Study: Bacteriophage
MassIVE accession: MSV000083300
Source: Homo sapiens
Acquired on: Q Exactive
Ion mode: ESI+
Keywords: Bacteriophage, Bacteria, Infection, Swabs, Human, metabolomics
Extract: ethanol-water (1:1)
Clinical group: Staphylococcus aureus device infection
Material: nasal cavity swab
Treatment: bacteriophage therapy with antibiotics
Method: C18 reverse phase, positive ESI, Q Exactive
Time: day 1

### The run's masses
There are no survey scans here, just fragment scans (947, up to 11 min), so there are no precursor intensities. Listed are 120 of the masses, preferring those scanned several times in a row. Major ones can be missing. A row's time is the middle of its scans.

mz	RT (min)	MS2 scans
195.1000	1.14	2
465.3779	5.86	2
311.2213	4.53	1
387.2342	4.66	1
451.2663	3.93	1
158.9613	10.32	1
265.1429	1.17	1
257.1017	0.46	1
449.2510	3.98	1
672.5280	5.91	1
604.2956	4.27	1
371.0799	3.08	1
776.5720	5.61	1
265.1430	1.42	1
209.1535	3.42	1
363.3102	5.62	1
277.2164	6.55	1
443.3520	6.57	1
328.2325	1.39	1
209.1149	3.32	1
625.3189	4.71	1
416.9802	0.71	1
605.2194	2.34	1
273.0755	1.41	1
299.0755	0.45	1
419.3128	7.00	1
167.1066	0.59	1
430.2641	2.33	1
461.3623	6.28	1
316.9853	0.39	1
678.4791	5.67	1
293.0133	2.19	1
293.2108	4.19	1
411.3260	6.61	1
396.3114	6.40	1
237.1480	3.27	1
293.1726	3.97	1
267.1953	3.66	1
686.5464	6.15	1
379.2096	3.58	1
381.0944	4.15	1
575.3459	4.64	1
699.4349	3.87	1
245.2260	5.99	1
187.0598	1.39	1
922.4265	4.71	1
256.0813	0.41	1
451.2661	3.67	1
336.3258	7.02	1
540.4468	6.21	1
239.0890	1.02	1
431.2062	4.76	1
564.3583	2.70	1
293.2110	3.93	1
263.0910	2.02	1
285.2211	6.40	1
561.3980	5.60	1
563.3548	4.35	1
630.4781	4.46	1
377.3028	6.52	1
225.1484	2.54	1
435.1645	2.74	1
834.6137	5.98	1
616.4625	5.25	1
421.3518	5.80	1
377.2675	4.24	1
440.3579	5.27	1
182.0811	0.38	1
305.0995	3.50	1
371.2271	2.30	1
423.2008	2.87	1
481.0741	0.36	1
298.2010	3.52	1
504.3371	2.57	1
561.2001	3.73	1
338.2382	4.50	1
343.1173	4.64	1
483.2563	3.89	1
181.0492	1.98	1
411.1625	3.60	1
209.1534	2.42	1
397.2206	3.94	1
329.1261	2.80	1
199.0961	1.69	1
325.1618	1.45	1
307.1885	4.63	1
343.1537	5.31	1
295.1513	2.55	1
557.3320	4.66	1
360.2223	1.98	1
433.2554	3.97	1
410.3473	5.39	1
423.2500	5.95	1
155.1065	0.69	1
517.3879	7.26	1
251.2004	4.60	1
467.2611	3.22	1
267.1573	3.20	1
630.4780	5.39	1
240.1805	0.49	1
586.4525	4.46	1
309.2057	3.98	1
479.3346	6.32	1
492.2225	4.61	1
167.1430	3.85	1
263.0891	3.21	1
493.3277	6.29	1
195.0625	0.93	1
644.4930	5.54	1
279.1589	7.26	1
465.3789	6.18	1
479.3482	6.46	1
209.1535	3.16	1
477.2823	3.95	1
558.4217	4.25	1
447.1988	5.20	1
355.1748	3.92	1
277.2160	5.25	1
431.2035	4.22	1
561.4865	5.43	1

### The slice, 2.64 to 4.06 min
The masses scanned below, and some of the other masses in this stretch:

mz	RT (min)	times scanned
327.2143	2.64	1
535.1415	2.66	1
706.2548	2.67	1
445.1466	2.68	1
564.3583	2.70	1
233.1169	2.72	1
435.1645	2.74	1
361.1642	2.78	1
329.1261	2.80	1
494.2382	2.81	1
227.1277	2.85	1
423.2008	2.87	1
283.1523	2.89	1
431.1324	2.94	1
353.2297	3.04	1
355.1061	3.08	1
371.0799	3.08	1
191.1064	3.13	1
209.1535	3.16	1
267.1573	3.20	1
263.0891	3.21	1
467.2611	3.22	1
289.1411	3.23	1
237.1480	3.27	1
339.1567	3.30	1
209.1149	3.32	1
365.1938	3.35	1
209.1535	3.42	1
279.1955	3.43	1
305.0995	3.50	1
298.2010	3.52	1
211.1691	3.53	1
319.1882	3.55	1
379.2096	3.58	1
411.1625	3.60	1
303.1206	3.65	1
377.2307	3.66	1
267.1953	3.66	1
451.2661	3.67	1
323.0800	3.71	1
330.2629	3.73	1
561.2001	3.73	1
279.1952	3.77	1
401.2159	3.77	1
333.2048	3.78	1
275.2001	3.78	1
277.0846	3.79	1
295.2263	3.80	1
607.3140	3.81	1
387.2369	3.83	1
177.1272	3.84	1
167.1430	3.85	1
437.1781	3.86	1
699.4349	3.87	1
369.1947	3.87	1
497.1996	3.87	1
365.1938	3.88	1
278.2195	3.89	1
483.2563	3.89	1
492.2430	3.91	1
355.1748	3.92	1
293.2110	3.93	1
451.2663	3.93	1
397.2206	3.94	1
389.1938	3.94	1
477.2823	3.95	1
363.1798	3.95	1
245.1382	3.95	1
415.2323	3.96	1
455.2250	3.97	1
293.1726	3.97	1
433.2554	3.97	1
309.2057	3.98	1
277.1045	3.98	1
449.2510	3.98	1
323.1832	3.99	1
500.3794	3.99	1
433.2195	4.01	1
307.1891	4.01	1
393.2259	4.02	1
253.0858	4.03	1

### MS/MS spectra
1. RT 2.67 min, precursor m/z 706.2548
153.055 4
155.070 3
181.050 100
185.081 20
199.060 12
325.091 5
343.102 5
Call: Likely formula C30H40O18 ([M+NH4]+, ion C30H44NO18+). Class: Tannins.
Assigned peaks: 343.102: C15H19O9+; 325.091: C15H17O8+; 199.060: C9H11O5+; 185.081: C9H13O4+; 181.050: C9H9O4+

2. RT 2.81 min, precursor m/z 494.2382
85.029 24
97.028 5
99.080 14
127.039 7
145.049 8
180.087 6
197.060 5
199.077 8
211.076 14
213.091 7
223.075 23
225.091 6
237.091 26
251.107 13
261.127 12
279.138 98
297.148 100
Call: Likely formula C25H32O9 ([M+NH4]+, ion C25H36NO9+).
Assigned peaks: 297.148: C19H21O3+; 261.127: C19H17O+; 251.107: C17H15O2+; 237.091: C16H13O2+; 225.091: C15H13O2+; 223.075: C15H11O2+; 213.091: C14H13O2+; 211.076: C14H11O2+; 197.060: C13H9O2+; 180.087: C6H14NO5+; 145.049: C6H9O4+; 127.039: C6H7O3+; 99.080: C6H11O+; 97.028: C5H5O2+; 85.029: C4H5O2+

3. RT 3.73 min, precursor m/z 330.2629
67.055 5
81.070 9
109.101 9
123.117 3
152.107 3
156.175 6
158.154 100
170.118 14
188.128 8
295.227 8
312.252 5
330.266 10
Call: Likely formula C18H35NO4 ([M+H]+, ion C18H36NO4+).
Assigned peaks: 330.266: precursor; 295.227: C18H31O3+; 188.128: C9H18NO3+; 170.118: C9H16NO2+; 158.154: C9H20NO+; 156.175: C10H22N+; 109.101: C8H13+; 81.070: C6H9+; 67.055: C5H7+

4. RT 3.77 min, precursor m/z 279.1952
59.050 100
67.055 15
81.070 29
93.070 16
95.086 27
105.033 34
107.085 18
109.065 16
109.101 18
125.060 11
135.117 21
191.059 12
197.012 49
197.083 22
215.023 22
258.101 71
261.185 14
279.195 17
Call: Likely formula C17H26O3 ([M+H]+, ion C17H27O3+).
Assigned peaks: 279.195: precursor; 261.185: C17H25O2+; 135.117: C10H15+; 125.060: C7H9O2+; 109.101: C8H13+; 109.065: C7H9O+; 107.085: C8H11+; 105.033: C7H5O+; 95.086: C7H11+; 93.070: C7H9+; 81.070: C6H9+; 67.055: C5H7+; 59.050: C3H7O+

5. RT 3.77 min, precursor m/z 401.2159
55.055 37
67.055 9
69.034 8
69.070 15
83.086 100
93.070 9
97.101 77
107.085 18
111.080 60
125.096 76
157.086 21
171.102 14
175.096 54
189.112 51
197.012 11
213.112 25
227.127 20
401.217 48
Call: Tentative composition C20H33O8+.
Assigned peaks: 401.217: precursor; 227.127: C12H19O4+; 213.112: C11H17O4+; 189.112: C9H17O4+; 175.096: C8H15O4+; 171.102: C9H15O3+; 157.086: C8H13O3+; 125.096: C8H13O+; 111.080: C7H11O+; 107.085: C8H11+; 97.101: C7H13+; 93.070: C7H9+; 83.086: C6H11+; 69.070: C5H9+; 69.034: C4H5O+; 67.055: C5H7+; 55.055: C4H7+

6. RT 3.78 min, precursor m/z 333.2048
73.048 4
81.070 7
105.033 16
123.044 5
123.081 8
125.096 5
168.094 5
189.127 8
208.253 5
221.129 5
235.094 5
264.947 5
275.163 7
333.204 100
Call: Tentative composition C20H29O4+. This scan alone may not settle the call.
Assigned peaks: 333.204: precursor; 189.127: C13H17O+; 168.094: C13H12+•; 125.096: C8H13O+; 123.081: C8H11O+; 123.044: C7H7O2+; 105.033: C7H5O+; 81.070: C6H9+

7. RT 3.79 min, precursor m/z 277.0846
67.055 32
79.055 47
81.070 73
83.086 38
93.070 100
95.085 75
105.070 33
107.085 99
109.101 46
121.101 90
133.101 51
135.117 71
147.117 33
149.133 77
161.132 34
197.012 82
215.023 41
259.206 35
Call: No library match. Tentative formulas, best first: C13H14ClN4O+ 0.24. Low-mass fragments fit 135.117 C10H15+, 133.101 C10H13+, 121.101 C9H13+, 109.101 C8H13+, 107.085 C8H11+, 105.070 C8H9+, 95.085 C7H11+, 93.070 C7H9+, 83.086 C6H11+, 81.070 C6H9+, 79.055 C6H7+, 67.055 C5H7+.

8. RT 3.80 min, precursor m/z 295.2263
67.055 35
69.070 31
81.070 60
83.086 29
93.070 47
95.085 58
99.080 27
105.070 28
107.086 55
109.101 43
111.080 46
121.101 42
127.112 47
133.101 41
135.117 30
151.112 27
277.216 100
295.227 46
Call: Likely formula C18H30O3 ([M+H]+, ion C18H31O3+). Class: Fatty Acyls.
Assigned peaks: 295.227: precursor; 277.216: C18H29O2+; 151.112: C10H15O+; 135.117: C10H15+; 133.101: C10H13+; 127.112: C8H15O+; 121.101: C9H13+; 111.080: C7H11O+; 109.101: C8H13+; 107.086: C8H11+; 105.070: C8H9+; 99.080: C6H11O+; 95.085: C7H11+; 93.070: C7H9+; 83.086: C6H11+; 81.070: C6H9+; 69.070: C5H9+; 67.055: C5H7+

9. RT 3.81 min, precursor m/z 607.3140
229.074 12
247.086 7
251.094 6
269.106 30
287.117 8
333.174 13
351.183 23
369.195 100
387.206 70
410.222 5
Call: Tentative composition C33H43N4O7+. This scan alone may not settle the call.

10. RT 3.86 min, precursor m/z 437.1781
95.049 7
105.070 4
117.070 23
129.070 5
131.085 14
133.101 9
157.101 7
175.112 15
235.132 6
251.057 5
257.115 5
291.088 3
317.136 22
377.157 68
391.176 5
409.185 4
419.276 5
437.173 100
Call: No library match. Tentative formulas, best first: C20H30NaO9+ 0.27. Losses from the precursor: C2H4O2 to 377.157. Low-mass fragments fit 157.101 C12H13+, 133.101 C10H13+, 131.085 C10H11+, 129.070 C10H9+, 117.070 C9H9+, 105.070 C8H9+, 95.049 C6H7O+.

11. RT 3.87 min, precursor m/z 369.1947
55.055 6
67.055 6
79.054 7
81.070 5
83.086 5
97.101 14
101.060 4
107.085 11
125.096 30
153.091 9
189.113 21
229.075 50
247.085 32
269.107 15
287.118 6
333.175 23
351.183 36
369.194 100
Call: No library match. No formula scored well. Losses from the precursor: 2 H2O to 333.175. Low-mass fragments fit 125.096 C8H13O+, 107.085 C8H11+, 101.060 C5H9O2+, 97.101 C7H13+, 83.086 C6H11+, 81.070 C6H9+, 79.054 C6H7+, 67.055 C5H7+, 55.055 C4H7+.

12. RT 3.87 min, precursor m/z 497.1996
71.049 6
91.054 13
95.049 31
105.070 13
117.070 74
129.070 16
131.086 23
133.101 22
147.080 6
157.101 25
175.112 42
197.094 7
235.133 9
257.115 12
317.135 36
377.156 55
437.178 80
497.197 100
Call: Likely formula C22H34O11 ([M+Na]+, ion C22H34NaO11+).
Assigned peaks: 497.197: precursor; 437.178: C20H30NaO9+; 377.156: C18H26NaO7+; 317.135: C16H22NaO5+; 257.115: C14H18NaO3+; 235.133: C14H19O3+; 197.094: C12H14NaO+; 175.112: C12H15O+; 157.101: C12H13+; 147.080: C10H11O+; 133.101: C10H13+; 131.086: C10H11+; 129.070: C10H9+; 117.070: C9H9+; 105.070: C8H9+; 95.049: C6H7O+; 91.054: C7H7+; 71.049: C4H7O+

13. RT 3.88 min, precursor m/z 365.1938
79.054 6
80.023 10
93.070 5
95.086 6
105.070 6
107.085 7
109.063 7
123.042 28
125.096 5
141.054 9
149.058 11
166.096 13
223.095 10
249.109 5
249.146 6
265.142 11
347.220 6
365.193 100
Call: Tentative composition C18H30NaO6+. This scan alone may not settle the call.
Assigned peaks: 365.193: precursor; 265.142: C13H22NaO4+; 249.146: C13H22NaO3+; 249.109: C12H18NaO4+; 223.095: C10H16NaO4+; 149.058: C7H10NaO2+; 141.054: C7H9O3+; 125.096: C8H13O+; 123.042: C5H8NaO2+; 109.063: C5H10NaO+; 107.085: C8H11+; 105.070: C8H9+; 95.086: C7H11+; 93.070: C7H9+; 79.054: C6H7+

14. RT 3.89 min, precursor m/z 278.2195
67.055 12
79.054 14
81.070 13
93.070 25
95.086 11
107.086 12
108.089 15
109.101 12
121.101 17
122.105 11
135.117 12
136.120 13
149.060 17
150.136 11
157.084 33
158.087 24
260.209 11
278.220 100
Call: Ion formula C18H29O2+; adduct and structure open. What was isolated is the M+1 isotope of that ion.

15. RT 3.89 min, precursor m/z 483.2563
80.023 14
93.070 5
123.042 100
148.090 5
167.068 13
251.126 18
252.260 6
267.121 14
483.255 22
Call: Tentative composition C23H40NaO9+. Another ion of the same compound would help confirm this.
Assigned peaks: 483.255: precursor; 251.126: C12H20NaO4+; 167.068: C7H12NaO3+; 123.042: C5H8NaO2+; 93.070: C7H9+

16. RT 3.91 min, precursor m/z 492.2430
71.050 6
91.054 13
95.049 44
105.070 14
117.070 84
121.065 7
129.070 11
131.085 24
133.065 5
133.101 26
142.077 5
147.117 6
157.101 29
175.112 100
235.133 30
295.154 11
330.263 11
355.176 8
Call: Appears at about the same time as scan 12, and together they fit one molecule, C22H34O11, as [M+Na]+ there and [M+NH4]+ here. The ion is then C22H38NO11+.
Assigned peaks: 355.176: C18H27O7+; 330.263: C18H36NO4+; 295.154: C16H23O5+; 235.133: C14H19O3+; 175.112: C12H15O+; 157.101: C12H13+; 147.117: C11H15+; 133.101: C10H13+; 133.065: C9H9O+; 131.085: C10H11+; 129.070: C10H9+; 121.065: C8H9O+; 117.070: C9H9+; 105.070: C8H9+; 95.049: C6H7O+; 91.054: C7H7+; 71.050: C4H7O+

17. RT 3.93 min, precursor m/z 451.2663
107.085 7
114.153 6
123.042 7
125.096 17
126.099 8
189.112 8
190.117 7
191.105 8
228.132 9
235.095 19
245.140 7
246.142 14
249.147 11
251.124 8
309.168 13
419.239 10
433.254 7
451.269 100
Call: Ion formula C23H40NaO7+; adduct and structure open. This scan alone may not settle the call.

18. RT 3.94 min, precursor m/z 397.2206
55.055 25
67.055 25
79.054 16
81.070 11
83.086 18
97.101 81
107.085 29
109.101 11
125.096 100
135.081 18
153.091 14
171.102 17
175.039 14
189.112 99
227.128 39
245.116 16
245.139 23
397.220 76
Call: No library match. Tentative formulas, best first: C21H33O7+ 0.15. Low-mass fragments fit 171.102 C9H15O3+, 153.091 C9H13O2+, 135.081 C9H11O+, 125.096 C8H13O+, 109.101 C8H13+, 107.085 C8H11+, 97.101 C7H13+, 83.086 C6H11+, 81.070 C6H9+, 79.054 C6H7+, 67.055 C5H7+.

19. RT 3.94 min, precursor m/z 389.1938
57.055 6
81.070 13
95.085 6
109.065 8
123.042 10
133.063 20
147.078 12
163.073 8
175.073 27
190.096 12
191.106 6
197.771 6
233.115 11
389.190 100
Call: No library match. No formula scored well. Low-mass fragments fit 109.065 C7H9O+, 95.085 C7H11+, 81.070 C6H9+.

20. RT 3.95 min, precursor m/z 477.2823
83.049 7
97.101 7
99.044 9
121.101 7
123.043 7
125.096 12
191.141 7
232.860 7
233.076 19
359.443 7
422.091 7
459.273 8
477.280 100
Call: Tentative composition C25H42NaO7+.
Assigned peaks: 477.280: precursor; 459.273: C25H40NaO6+; 191.141: C11H20NaO+; 125.096: C8H13O+; 123.043: C5H8NaO2+; 121.101: C9H13+; 99.044: C5H7O2+; 97.101: C7H13+; 83.049: C5H7O+

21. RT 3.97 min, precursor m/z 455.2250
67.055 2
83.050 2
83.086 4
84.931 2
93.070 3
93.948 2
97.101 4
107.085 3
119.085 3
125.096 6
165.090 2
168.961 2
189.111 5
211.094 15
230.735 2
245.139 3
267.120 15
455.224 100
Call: Tentative composition C21H36NaO9+.
Assigned peaks: 455.224: precursor; 267.120: C12H20NaO5+; 245.139: C12H21O5+; 211.094: C9H16NaO4+; 189.111: C9H17O4+; 165.090: C10H13O2+; 125.096: C8H13O+; 119.085: C9H11+; 107.085: C8H11+; 97.101: C7H13+; 93.070: C7H9+; 83.086: C6H11+; 83.050: C5H7O+; 67.055: C5H7+

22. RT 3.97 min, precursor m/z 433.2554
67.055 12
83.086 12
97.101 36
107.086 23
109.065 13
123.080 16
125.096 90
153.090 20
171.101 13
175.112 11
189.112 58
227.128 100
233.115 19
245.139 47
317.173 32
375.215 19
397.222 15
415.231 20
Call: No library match. Tentative formulas, best first: C23H38NaO6+ 0.18. Low-mass fragments fit 125.096 C8H13O+, 123.080 C8H11O+, 109.065 C7H9O+, 107.086 C8H11+, 97.101 C7H13+, 83.086 C6H11+, 67.055 C5H7+.

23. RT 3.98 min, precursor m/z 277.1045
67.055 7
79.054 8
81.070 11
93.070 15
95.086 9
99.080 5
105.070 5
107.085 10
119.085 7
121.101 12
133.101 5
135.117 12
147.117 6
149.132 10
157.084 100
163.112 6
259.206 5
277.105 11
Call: Likely formula C13H18O5 ([M+Na]+, ion C13H18NaO5+).
Assigned peaks: 277.105: precursor; 163.112: C11H15O+; 157.084: C6H14NaO3+; 149.132: C11H17+; 147.117: C11H15+; 135.117: C10H15+; 133.101: C10H13+; 121.101: C9H13+; 119.085: C9H11+; 107.085: C8H11+; 105.070: C8H9+; 99.080: C6H11O+; 95.086: C7H11+; 93.070: C7H9+; 81.070: C6H9+; 79.054: C6H7+; 67.055: C5H7+

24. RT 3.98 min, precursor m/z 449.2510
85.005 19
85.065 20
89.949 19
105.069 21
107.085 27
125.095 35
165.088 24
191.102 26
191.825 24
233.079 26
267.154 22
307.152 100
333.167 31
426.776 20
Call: Tentative composition C23H38NaO7+.
Assigned peaks: 333.167: C17H26NaO5+; 307.152: C15H24NaO5+; 233.079: C11H14NaO4+; 165.088: C8H14NaO2+; 125.095: C8H13O+; 107.085: C8H11+; 105.069: C8H9+; 85.065: C5H9O+

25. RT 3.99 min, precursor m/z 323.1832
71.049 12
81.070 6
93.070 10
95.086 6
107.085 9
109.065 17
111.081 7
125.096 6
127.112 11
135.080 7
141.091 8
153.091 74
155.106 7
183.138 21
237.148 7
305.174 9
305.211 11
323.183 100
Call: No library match. Tentative formulas, best first: C16H28NaO5+ 0.18. Losses from the precursor: H2O to 305.174. Low-mass fragments fit 155.106 C9H15O2+, 153.091 C9H13O2+, 141.091 C8H13O2+, 135.080 C9H11O+, 127.112 C8H15O+, 125.096 C8H13O+, 111.081 C7H11O+, 109.065 C7H9O+, 107.085 C8H11+, 95.086 C7H11+, 93.070 C7H9+, 81.070 C6H9+, 71.049 C4H7O+.

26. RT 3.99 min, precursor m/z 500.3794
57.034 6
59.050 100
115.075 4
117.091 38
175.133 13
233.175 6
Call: Likely PPG (8), CC(O)COC(C)COC(C)COC(C)COC(C)COC(C)COC(C)COC(C)CO (C24H50O9, [M+NH4]+). Class: Organooxygen compounds.
Ranked candidates for C24H50O9 [M+NH4]+: PPG (8), CC(O)COC(C)COC(C)COC(C)COC(C)COC(C)COC(C)COC(C)CO, p=0.72; CC(O)COC(C)COC(C)COC(C)COCC(C)OCC(C)OCC(C)OCC(C)O, p=0.06; none of these, p=0.22
Assigned peaks: 233.175: C12H25O4+; 175.133: C9H19O3+; 117.091: C6H13O2+; 59.050: C3H7O+; 57.034: C3H5O+

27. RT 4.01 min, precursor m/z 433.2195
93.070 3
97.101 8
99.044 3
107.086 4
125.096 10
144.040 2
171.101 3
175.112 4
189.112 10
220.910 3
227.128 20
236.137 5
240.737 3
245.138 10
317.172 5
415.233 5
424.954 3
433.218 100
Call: [M+Na]+ of C22H34O7; probably Forskolin, C=CC1(C)CC(=O)C2(O)C(C)(O1)C(OC(C)=O)C(O)C1C(C)(C)CCC(O)C12C or a near isomer. This scan alone may not settle the call.
Ranked candidates for C22H34O7 [M+Na]+: Forskolin, C=CC1(C)CC(=O)C2(O)C(C)(O1)C(OC(C)=O)C(O)C1C(C)(C)CCC(O)C12C, p=0.43; Botcinin K, CCCCCC=CC(=O)OC1C(C)C2OC(=O)C(C)C(O)C2(C)OC1(C)C(C)=O, p=0.11; CCCC1C(=O)C2CCC3(C)CC(C)C(O3)C(O)C(O)C(C)C(=O)CC1OC2=O, p=0.07; nigakihemiacetal A, COC1=CC(C)C2CC3OC(O)CC4C(C)(O)C(OC)C(O)C(C2(C)C1=O)C34C, p=0.04; none of these, p=0.35
Assigned peaks: 433.218: precursor; 317.172: C17H26NaO4+; 245.138: C12H21O5+; 227.128: C12H19O4+; 189.112: C9H17O4+; 175.112: C12H15O+; 171.101: C9H15O3+; 125.096: C8H13O+; 107.086: C8H11+; 99.044: C5H7O2+; 97.101: C7H13+; 93.070: C7H9+

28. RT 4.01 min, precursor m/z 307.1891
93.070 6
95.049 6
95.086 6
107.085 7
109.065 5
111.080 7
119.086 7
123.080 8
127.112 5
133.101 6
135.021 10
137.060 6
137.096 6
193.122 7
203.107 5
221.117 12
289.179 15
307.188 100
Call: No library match. No formula scored well. Losses from the precursor: H2O to 289.179. Low-mass fragments fit 137.096 C9H13O+, 137.060 C8H9O2+, 133.101 C10H13+, 127.112 C8H15O+, 123.080 C8H11O+, 119.086 C9H11+, 111.080 C7H11O+, 107.085 C8H11+, 95.086 C7H11+, 95.049 C6H7O+, 93.070 C7H9+.

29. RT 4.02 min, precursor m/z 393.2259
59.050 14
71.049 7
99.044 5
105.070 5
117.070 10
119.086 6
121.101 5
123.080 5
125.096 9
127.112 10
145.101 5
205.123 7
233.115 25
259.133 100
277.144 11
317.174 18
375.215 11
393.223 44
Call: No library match. Tentative formulas, best first: C22H33O6+ 0.64. If C22H33O6+: peaks explained: 317.174 C19H25O4+, 277.144 C16H21O4+, 259.133 C16H19O3+, 205.123 C13H17O2+, 145.101 C11H13+, 127.112 C8H15O+, 125.096 C8H13O+, 123.080 C8H11O+, 121.101 C9H13+, 119.086 C9H11+, 117.070 C9H9+, 105.070 C8H9+, 99.044 C5H7O2+, 71.049 C4H7O+, 59.050 C3H7O+. Losses from the precursor: H2O to 375.215.

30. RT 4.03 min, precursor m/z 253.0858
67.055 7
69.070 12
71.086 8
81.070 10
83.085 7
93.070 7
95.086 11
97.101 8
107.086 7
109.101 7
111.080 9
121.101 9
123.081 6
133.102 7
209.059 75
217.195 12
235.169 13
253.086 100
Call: Likely formula C16H12O3 ([M+H]+, ion C16H13O3+).

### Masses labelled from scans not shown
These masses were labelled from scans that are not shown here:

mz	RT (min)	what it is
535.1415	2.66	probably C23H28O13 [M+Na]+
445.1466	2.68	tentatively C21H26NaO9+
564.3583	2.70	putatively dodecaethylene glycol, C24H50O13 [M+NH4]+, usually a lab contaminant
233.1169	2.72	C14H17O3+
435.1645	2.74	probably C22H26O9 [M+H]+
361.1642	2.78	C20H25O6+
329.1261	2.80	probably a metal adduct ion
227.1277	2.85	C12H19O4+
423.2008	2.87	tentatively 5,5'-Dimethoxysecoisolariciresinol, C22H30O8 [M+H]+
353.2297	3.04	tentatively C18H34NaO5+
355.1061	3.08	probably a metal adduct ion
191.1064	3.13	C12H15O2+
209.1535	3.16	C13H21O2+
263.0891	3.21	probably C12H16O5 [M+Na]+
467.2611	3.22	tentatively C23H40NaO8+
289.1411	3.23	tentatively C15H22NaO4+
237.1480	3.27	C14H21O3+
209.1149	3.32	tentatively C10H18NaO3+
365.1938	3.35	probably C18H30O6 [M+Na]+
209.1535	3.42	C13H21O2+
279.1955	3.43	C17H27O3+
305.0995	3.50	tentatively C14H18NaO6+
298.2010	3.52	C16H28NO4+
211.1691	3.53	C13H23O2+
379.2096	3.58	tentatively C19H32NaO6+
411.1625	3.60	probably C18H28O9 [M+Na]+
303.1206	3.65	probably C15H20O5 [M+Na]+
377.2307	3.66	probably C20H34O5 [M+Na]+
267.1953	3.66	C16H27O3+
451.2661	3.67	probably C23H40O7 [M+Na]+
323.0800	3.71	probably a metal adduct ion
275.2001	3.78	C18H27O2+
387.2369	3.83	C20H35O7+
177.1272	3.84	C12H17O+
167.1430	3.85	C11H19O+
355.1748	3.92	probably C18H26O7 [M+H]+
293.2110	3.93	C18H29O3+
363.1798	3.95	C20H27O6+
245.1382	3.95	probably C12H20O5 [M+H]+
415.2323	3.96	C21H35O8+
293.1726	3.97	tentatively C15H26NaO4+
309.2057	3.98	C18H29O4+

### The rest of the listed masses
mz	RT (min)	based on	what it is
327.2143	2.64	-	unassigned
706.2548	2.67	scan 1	probably C30H40O18 [M+NH4]+
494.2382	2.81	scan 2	probably C25H32O9 [M+NH4]+
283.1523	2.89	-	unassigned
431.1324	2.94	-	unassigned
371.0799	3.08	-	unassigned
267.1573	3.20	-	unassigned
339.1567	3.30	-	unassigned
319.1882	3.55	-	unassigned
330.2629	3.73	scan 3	probably C18H35NO4 [M+H]+
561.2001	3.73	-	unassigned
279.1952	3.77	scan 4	probably C17H26O3 [M+H]+
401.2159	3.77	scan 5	tentatively C20H33O8+
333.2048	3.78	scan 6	tentatively C20H29O4+
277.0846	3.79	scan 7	unassigned
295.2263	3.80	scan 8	probably C18H30O3 [M+H]+
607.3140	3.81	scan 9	tentatively C33H43N4O7+
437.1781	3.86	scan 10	unassigned
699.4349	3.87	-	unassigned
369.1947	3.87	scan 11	unassigned
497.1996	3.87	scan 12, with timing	probably [M+Na]+ of the molecule that gives 492.2430 (C22H34O11)
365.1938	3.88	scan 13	tentatively C18H30NaO6+
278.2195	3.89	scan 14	perhaps an isotope peak of C18H29O2+
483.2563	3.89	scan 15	tentatively C23H40NaO9+
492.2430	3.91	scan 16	probably C22H34O11 [M+NH4]+
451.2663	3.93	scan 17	probably C23H40NaO7+
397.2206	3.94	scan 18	unassigned
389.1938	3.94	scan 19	unassigned
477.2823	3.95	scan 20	tentatively C25H42NaO7+
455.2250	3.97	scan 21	tentatively C21H36NaO9+
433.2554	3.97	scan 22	unassigned
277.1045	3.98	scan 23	probably C13H18O5 [M+Na]+
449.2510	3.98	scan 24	tentatively C23H38NaO7+
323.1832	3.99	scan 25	unassigned
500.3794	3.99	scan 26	likely PPG (8), C24H50O9 [M+NH4]+, usually a lab contaminant
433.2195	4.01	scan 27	likely Forskolin or an isomer, C22H34O7 [M+Na]+
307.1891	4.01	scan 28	unassigned
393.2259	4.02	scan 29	unassigned
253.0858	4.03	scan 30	probably C16H12O3 [M+H]+

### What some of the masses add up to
- At 3.91 min, 2 masses probably come from one molecule, C22H34O11: 492.2430 [M+NH4]+ and 497.1996 [M+Na]+.